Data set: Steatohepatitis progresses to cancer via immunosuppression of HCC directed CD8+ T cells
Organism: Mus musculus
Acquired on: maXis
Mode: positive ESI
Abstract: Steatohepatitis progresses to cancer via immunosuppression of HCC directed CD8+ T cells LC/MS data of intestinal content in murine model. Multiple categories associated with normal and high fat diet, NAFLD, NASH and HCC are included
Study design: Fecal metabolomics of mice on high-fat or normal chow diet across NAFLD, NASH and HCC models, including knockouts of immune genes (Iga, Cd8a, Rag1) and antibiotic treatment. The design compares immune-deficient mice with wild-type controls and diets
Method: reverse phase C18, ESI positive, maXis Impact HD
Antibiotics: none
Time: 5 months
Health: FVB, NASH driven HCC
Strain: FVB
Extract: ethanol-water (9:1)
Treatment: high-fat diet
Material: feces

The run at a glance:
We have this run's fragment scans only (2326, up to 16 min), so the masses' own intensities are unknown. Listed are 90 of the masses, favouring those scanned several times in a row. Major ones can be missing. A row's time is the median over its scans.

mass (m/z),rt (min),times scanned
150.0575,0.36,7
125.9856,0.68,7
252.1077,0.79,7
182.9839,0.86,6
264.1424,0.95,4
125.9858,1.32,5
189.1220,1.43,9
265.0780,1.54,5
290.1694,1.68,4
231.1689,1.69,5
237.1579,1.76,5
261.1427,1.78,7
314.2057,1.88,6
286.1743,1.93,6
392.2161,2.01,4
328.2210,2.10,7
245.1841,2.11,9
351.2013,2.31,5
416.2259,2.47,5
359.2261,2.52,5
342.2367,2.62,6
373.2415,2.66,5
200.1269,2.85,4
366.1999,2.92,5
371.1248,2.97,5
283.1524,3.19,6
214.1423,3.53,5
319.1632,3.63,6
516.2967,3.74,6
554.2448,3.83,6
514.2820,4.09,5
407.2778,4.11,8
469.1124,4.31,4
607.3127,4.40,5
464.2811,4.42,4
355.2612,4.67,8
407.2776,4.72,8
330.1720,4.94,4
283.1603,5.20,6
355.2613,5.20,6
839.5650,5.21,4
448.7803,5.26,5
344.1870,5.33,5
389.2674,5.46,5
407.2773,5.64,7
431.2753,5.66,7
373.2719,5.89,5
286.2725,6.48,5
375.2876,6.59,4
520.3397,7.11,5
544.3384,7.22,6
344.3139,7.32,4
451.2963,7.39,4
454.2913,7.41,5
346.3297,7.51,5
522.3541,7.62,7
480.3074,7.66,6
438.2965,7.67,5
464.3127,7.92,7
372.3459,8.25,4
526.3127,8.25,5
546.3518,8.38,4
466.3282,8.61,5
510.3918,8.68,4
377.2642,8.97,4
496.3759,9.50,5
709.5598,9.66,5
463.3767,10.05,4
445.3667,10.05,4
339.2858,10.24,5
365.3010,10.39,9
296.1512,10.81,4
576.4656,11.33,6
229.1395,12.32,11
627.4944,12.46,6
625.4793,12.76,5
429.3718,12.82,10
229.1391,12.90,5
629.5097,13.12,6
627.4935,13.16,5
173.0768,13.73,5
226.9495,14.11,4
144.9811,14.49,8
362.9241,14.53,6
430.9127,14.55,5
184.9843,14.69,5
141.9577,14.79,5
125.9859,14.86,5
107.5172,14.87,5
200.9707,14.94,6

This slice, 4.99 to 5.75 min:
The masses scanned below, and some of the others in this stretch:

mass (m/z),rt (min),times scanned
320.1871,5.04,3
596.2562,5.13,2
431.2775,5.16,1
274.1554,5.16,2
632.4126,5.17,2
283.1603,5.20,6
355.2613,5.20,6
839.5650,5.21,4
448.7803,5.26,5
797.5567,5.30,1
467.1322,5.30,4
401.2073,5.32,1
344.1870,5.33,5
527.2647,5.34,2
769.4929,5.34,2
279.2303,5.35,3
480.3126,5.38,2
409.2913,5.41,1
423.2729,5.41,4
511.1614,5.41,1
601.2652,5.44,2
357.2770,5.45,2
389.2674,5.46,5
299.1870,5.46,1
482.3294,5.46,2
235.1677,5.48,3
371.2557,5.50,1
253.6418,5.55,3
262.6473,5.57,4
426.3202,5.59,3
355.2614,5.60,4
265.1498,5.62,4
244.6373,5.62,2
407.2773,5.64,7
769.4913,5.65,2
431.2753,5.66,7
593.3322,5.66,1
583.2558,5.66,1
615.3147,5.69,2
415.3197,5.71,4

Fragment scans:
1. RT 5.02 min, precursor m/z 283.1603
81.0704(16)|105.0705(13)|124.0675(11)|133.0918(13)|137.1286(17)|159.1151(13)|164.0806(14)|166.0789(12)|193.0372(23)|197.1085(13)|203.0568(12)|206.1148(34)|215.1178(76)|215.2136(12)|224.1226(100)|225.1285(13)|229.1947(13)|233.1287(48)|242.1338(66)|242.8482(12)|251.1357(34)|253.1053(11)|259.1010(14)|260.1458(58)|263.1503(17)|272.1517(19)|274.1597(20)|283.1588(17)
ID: Tentative composition C12H24N2NaO4+. A better scan would help confirm this. Much of the strong signal is not assigned to this ion.

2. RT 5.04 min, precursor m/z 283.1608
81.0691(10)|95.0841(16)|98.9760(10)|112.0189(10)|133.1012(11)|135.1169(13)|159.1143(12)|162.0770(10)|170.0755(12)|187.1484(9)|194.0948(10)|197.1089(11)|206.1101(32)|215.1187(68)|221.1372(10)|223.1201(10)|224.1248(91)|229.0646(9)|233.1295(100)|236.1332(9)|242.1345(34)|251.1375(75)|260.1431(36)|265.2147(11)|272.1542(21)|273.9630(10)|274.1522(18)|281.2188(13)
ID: Tentative composition C12H24N2NaO4+. A better scan would help confirm this. Much of the strong signal is not assigned to this ion.

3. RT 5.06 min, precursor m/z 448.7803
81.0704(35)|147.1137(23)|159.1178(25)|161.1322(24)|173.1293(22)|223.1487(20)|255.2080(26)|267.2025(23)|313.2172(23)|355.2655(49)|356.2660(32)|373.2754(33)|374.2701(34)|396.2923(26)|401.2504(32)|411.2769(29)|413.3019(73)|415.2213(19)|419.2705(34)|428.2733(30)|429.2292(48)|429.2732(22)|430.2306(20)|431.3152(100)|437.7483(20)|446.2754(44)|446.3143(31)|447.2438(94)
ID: Fragments with one fitting formula: 161.1322 C12H17+, 81.0704 C6H9+.

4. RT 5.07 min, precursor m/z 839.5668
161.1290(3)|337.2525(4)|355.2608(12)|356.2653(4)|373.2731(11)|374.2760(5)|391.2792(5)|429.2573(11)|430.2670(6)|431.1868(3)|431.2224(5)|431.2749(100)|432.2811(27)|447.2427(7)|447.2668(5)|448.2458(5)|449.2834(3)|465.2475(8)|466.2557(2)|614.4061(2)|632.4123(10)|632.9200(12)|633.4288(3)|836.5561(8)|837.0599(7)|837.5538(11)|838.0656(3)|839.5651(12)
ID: Composition C48H80NaO10+; not identified further. (p = 1.00). Likely class: Steroids and steroid derivatives.
Peak assignments:
- 839.5651 precursor
- 337.2525 C24H33O+

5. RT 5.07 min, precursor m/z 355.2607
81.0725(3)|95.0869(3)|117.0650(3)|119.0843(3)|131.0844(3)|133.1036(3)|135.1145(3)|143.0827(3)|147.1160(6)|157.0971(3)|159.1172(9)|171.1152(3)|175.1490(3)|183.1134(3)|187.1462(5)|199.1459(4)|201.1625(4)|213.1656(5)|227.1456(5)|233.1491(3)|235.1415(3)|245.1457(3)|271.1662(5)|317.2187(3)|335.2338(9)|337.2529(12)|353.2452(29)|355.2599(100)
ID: Tentative composition C24H35O2+. Possibly formed in the source.

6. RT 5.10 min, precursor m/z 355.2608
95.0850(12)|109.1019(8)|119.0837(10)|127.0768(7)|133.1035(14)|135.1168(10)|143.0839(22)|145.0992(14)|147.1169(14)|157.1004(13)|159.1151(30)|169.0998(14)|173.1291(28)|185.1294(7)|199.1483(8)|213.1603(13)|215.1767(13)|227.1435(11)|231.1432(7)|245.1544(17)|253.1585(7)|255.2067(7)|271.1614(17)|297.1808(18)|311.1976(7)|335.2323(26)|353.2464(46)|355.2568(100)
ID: Fragments with one fitting formula: 135.1168 C10H15+, 109.1019 C8H13+.

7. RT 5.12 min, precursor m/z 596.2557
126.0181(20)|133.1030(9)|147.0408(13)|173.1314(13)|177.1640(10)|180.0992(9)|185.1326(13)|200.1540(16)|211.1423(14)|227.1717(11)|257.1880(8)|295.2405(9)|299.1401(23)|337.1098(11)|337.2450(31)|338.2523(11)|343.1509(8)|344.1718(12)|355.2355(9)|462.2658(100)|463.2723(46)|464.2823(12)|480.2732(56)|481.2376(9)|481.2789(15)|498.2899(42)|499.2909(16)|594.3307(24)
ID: C26H46NO10S2+; most likely C26H45NO10S2 as [M+H]+. No structure assigned. (p = 0.84). Likely class: Steroids and steroid derivatives.
Possible structures for C26H45NO10S2 [M+H]+ (probability):
- 3-Sulfocholyltaurine, CC(CCC(=O)NCCS(=O)(=O)O)C1CCC2C3C(O)CC4CC(OS(=O)(=O)O)CCC4(C)C3CC(O)C12C: 0.16
- CC(CCC(=O)NCCS(=O)(=O)O)C1CCC2C3C(OS(=O)(=O)O)CC4CC(O)CCC4(C)C3CC(O)C12C: 0.06
- other: 0.78
Peak assignments:
- 498.2899 C26H44NO6S+ (H2O4S lost)
- 481.2376 C25H37O9+
- 463.2723 C23H43O7S+
- 299.1401 C22H19O+
- 295.2405 C22H31+
- 257.1880 C18H25O+
- 185.1326 C14H17+
- 180.0992 C10H14NO2+
- 177.1640 C13H21+
- 173.1314 C13H17+
- 133.1030 C7H17S+
- 126.0181 C5H4NO3+

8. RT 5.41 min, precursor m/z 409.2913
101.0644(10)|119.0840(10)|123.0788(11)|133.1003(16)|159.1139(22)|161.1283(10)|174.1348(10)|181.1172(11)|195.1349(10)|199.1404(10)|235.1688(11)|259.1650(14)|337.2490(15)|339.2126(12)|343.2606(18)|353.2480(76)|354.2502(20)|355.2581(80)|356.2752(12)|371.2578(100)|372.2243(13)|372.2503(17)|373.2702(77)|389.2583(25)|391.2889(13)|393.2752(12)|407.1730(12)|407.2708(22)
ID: Tentative composition C24H41O5+.

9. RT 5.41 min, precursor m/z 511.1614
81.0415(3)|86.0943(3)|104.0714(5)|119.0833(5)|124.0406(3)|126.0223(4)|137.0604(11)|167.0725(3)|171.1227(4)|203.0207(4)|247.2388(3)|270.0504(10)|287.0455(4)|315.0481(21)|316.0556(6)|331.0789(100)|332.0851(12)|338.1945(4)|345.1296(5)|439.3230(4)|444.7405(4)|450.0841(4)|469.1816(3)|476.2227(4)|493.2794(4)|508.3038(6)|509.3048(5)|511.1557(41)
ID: C27H27O10+; most likely C27H26O10 as [M+H]+. No structure assigned. (p = 0.88). Likely class: Flavonoids. A better scan would help confirm this.
Possible structures for C27H26O10 [M+H]+ (probability):
- COc1cc(CC(CO)Oc2c(OC)cc(-c3cc(=O)c4c(O)cc(O)cc4o3)cc2OC)ccc1O: 0.13
- other: 0.87
Peak assignments:
- 511.1557 precursor
- 345.1296 C19H21O6+
- 331.0789 C17H15O7+
- 315.0481 C16H11O7+
- 137.0604 C8H9O2+
- 119.0833 C9H11+

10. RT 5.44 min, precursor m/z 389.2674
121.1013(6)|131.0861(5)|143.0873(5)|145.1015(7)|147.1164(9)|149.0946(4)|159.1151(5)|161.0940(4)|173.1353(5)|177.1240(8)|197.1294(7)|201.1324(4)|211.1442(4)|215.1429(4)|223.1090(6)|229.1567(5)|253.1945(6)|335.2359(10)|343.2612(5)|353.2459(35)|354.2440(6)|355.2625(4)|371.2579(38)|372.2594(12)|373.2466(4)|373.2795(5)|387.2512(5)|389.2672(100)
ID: Composition C24H37O4+; not identified further. (p = 1.00).
Possible structures for C24H36O4 [M+H]+ (probability):
- 3,12-Diketocholanic acid, CC(CCC(=O)O)C1CCC2C3CCC4CC(=O)CCC4(C)C3CC(=O)C12C: 0.10
- 3,7-Diketocholanic acid, CC(CCC(=O)O)C1CCC2C3C(=O)CC4CC(=O)CCC4(C)C3CCC12C: 0.03
- other: 0.87
Peak assignments:
- 389.2672 precursor
- 371.2579 C24H35O3+ (H2O lost)
- 353.2459 C24H33O2+ (2 H2O lost)
- 343.2612 C23H35O2+ (CH2O2 lost)
- 335.2359 C24H31O+ (3 H2O lost)
- 253.1945 C19H25+
- 229.1567 C16H21O+
- 215.1429 C15H19O+
- 197.1294 C15H17+
- 161.0940 C11H13O+
- 159.1151 C12H15+
- 149.0946 C10H13O+
- 147.1164 C11H15+
- 145.1015 C11H13+
- 131.0861 C10H11+
- 121.1013 C9H13+

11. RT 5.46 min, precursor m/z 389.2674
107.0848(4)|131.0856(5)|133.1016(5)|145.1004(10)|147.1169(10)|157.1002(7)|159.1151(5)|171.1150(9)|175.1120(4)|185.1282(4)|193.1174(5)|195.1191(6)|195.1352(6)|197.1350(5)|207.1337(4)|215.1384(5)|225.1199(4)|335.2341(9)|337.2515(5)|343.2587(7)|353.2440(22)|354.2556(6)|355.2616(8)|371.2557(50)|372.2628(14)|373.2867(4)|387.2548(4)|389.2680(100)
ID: Composition C24H37O4+; not identified further. (p = 0.99). Likely class: Steroids and steroid derivatives. Possibly formed in the source.
Peak assignments:
- 389.2680 precursor
- 371.2557 C24H35O3+ (H2O lost)
- 353.2440 C24H33O2+ (2 H2O lost)
- 343.2587 C23H35O2+ (CH2O2 lost)
- 335.2341 C24H31O+ (3 H2O lost)
- 195.1352 C12H19O2+
- 175.1120 C12H15O+
- 171.1150 C13H15+
- 159.1151 C12H15+
- 157.1002 C12H13+
- 147.1169 C11H15+
- 145.1004 C11H13+
- 133.1016 C10H13+
- 131.0856 C10H11+
- 107.0848 C8H11+

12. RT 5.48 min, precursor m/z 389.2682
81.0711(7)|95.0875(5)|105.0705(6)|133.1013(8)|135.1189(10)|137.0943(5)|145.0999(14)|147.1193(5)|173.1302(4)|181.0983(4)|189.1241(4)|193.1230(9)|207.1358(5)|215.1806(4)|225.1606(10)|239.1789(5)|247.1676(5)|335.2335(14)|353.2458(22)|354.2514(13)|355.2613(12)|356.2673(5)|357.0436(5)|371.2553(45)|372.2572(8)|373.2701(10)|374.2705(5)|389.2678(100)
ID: Composition C24H37O4+; not identified further. (p = 1.00). Likely class: Steroids and steroid derivatives. Possibly formed in the source.
Peak assignments:
- 371.2553 C24H35O3+ (H2O lost)
- 353.2458 C24H33O2+ (2 H2O lost)
- 335.2335 C24H31O+ (3 H2O lost)
- 247.1676 C16H23O2+
- 239.1789 C18H23+
- 225.1606 C17H21+
- 215.1806 C16H23+
- 207.1358 C13H19O2+
- 193.1230 C12H17O2+
- 181.0983 C14H13+
- 173.1302 C13H17+
- 145.0999 C11H13+
- 137.0943 C9H13O+
- 133.1013 C10H13+
- 105.0705 C8H9+
- 81.0711 C6H9+

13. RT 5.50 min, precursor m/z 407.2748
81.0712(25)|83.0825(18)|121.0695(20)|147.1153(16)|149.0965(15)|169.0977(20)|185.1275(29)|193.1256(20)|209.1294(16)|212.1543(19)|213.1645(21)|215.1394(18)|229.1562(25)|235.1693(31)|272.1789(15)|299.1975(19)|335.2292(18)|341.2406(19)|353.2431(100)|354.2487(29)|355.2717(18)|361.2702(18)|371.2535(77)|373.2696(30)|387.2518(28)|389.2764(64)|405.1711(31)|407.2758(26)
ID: Composition C24H39O5+; not identified further. A better scan would help confirm this.

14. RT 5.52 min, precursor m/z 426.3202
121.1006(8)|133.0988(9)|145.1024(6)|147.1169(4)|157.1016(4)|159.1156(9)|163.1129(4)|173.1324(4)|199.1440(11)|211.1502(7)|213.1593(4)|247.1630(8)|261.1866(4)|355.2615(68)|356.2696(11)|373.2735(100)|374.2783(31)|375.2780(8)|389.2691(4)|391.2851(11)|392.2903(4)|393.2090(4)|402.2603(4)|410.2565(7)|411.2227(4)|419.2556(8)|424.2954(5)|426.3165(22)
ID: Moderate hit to cholic acid, CC(CCC(=O)O)C1CCC2C3C(O)CC4CC(O)CCC4(C)C3CC(O)C12C; C24H40O5 as [M+NH4]+. The formula is firmer than the structure. (Lipids and lipid-like molecules > Steroids and steroid derivatives).
Peak assignments:
- 426.3165 precursor
- 391.2851 C24H39O4+ (H2O + NH3 lost)
- 373.2735 C24H37O3+ (2 H2O + NH3 lost)
- 355.2615 C24H35O2+
- 173.1324 C13H17+
- 159.1156 C12H15+
- 157.1016 C12H13+
- 147.1169 C11H15+
- 133.0988 C10H13+
- 121.1006 C9H13+

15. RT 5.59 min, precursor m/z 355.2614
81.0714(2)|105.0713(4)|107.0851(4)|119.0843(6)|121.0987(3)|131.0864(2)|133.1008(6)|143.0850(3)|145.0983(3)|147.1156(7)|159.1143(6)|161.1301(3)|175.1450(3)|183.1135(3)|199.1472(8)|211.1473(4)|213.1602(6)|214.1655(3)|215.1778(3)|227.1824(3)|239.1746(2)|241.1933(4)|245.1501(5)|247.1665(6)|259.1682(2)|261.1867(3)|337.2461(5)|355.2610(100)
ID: Composition C24H35O2+; not identified further. (p = 1.00). Likely class: Steroids and steroid derivatives.
Peak assignments:
- 355.2610 precursor
- 259.1682 C17H23O2+ (C7H12 lost)
- 247.1665 C16H23O2+
- 245.1501 C16H21O2+
- 241.1933 C18H25+
- 215.1778 C16H23+
- 211.1473 C16H19+
- 199.1472 C15H19+
- 161.1301 C12H17+
- 159.1143 C12H15+
- 147.1156 C11H15+
- 143.0850 C11H11+
- 133.1008 C10H13+
- 131.0864 C10H11+
- 119.0843 C9H11+
- 107.0851 C8H11+

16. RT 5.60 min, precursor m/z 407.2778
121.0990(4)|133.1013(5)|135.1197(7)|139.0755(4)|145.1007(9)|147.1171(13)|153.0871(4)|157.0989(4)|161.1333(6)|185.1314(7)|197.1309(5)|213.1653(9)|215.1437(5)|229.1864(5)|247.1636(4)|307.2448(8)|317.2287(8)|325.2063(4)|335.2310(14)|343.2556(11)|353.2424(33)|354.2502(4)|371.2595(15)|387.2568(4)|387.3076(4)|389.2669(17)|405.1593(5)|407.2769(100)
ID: Composition C24H39O5+; not identified further. (p = 0.99). Likely class: Steroids and steroid derivatives.
Possible structures for C24H38O5 [M+H]+ (probability):
- 3-alpha-7-beta-12-keto, CC(CCC(=O)O)C1CCC2C3C(O)CC4CC(O)CCC4(C)C3CC(=O)C12C: 0.07
- CC(CCC(=O)O)C1CCC2C3C(CCC12C)C1(C)CCC(O)CC1(O)C3C=O: 0.04
- CC(CCC(=O)O)C1CCC2C(CC=O)C(C3(C)CCC(O)CC3=O)CCC12C: 0.03
- 7-Ketodeoxycholic acid, CC(CCC(=O)O)C1CCC2C3C(=O)CC4CC(O)CCC4(C)C3CC(O)C12C: 0.03
- other: 0.83
Peak assignments:
- 407.2769 precursor
- 389.2669 C24H37O4+ (H2O lost)
- 371.2595 C24H35O3+ (2 H2O lost)
- 353.2424 C24H33O2+ (3 H2O lost)
- 317.2287 C17H33O5+ (C7H6 lost)
- 307.2448 C16H35O5+
- 215.1437 C15H19O+
- 197.1309 C15H17+
- 185.1314 C14H17+
- 161.1333 C12H17+
- 157.0989 C12H13+
- 147.1171 C11H15+
- 145.1007 C11H13+
- 139.0755 C8H11O2+
- 133.1013 C10H13+
- 121.0990 C9H13+

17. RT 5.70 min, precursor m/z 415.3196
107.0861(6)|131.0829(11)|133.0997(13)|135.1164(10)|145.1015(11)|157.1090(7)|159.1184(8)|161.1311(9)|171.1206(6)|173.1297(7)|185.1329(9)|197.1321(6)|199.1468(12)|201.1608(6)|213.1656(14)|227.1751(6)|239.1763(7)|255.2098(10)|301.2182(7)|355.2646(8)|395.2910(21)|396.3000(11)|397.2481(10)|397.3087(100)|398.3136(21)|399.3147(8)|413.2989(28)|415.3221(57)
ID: Composition C27H43O3+; not identified further. (p = 1.00).
Peak assignments:
- 415.3221 precursor
- 397.3087 C27H41O2+ (H2O lost)
- 355.2646 C24H35O2+ (C3H8O lost)
- 255.2098 C19H27+
- 239.1763 C18H23+
- 201.1608 C15H21+
- 199.1468 C15H19+
- 197.1321 C15H17+
- 185.1329 C14H17+
- 173.1297 C13H17+
- 161.1311 C12H17+
- 145.1015 C11H13+
- 135.1164 C10H15+
- 133.0997 C10H13+
- 107.0861 C8H11+

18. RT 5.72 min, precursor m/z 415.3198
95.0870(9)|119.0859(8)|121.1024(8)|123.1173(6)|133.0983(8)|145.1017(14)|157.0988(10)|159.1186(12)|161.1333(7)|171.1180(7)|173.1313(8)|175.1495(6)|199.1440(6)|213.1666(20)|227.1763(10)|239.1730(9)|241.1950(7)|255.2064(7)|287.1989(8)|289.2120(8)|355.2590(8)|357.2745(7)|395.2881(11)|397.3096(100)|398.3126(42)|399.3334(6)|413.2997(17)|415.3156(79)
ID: Composition C27H43O3+; not identified further. (p = 1.00). Likely class: Steroids and steroid derivatives.
Peak assignments:
- 415.3156 precursor
- 397.3096 C27H41O2+ (H2O lost)
- 357.2745 C24H37O2+ (C3H6O lost)
- 355.2590 C24H35O2+ (C3H8O lost)
- 289.2120 C19H29O2+
- 287.1989 C19H27O2+
- 241.1950 C18H25+
- 227.1763 C17H23+
- 173.1313 C13H17+
- 161.1333 C12H17+
- 157.0988 C12H13+
- 145.1017 C11H13+
- 123.1173 C9H15+
- 119.0859 C9H11+

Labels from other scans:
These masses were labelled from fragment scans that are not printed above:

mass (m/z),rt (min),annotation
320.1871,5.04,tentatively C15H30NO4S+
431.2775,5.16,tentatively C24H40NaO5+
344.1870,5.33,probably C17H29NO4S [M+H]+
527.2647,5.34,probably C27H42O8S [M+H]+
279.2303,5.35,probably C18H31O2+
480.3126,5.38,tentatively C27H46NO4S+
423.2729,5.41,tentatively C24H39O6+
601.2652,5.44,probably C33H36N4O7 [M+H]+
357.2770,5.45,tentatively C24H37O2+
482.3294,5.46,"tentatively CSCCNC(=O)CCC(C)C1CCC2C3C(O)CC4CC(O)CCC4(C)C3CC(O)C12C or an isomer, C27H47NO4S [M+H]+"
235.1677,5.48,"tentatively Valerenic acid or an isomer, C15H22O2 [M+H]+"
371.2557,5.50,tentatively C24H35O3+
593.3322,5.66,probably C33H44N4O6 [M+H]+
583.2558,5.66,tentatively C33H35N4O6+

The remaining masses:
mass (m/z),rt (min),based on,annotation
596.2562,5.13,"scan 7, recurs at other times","probably C26H45NO10S2 [M+H]+ (perhaps background, or a peak's tail)"
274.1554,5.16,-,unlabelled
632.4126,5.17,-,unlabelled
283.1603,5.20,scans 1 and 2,tentatively C12H24N2NaO4+ (the spectrum may be mixed)
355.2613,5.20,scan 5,tentatively C24H35O2+
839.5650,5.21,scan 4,C48H80NaO10+
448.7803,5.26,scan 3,unlabelled
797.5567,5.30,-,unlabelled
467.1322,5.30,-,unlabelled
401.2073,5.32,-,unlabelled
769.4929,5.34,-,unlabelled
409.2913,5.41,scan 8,tentatively C24H41O5+
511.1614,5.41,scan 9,probably C27H26O10 [M+H]+
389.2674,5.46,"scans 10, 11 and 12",C24H37O4+
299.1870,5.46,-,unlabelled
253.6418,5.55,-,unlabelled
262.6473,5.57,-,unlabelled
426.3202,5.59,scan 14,"tentatively cholic acid or an isomer, C24H40O5 [M+NH4]+"
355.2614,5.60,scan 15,C24H35O2+
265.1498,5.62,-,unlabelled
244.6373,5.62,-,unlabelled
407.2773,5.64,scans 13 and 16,probably C24H39O5+
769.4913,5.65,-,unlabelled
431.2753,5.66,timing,probably [M+Na]+ of the molecule that gives 426.3202 (tentatively cholic acid or an isomer)
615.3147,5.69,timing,probably [M+Na]+ of the molecule that gives 593.3322 (C33H44N4O6)
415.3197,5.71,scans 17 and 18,C27H43O3+

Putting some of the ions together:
- At 5.59 min, 2 masses probably come from one molecule, tentatively cholic acid or an isomer (C24H40O5): 426.3202 [M+NH4]+ and 431.2753 [M+Na]+.
- At 5.66 min, 2 masses probably come from one molecule, C33H44N4O6: 593.3322 [M+H]+ and 615.3147 [M+Na]+.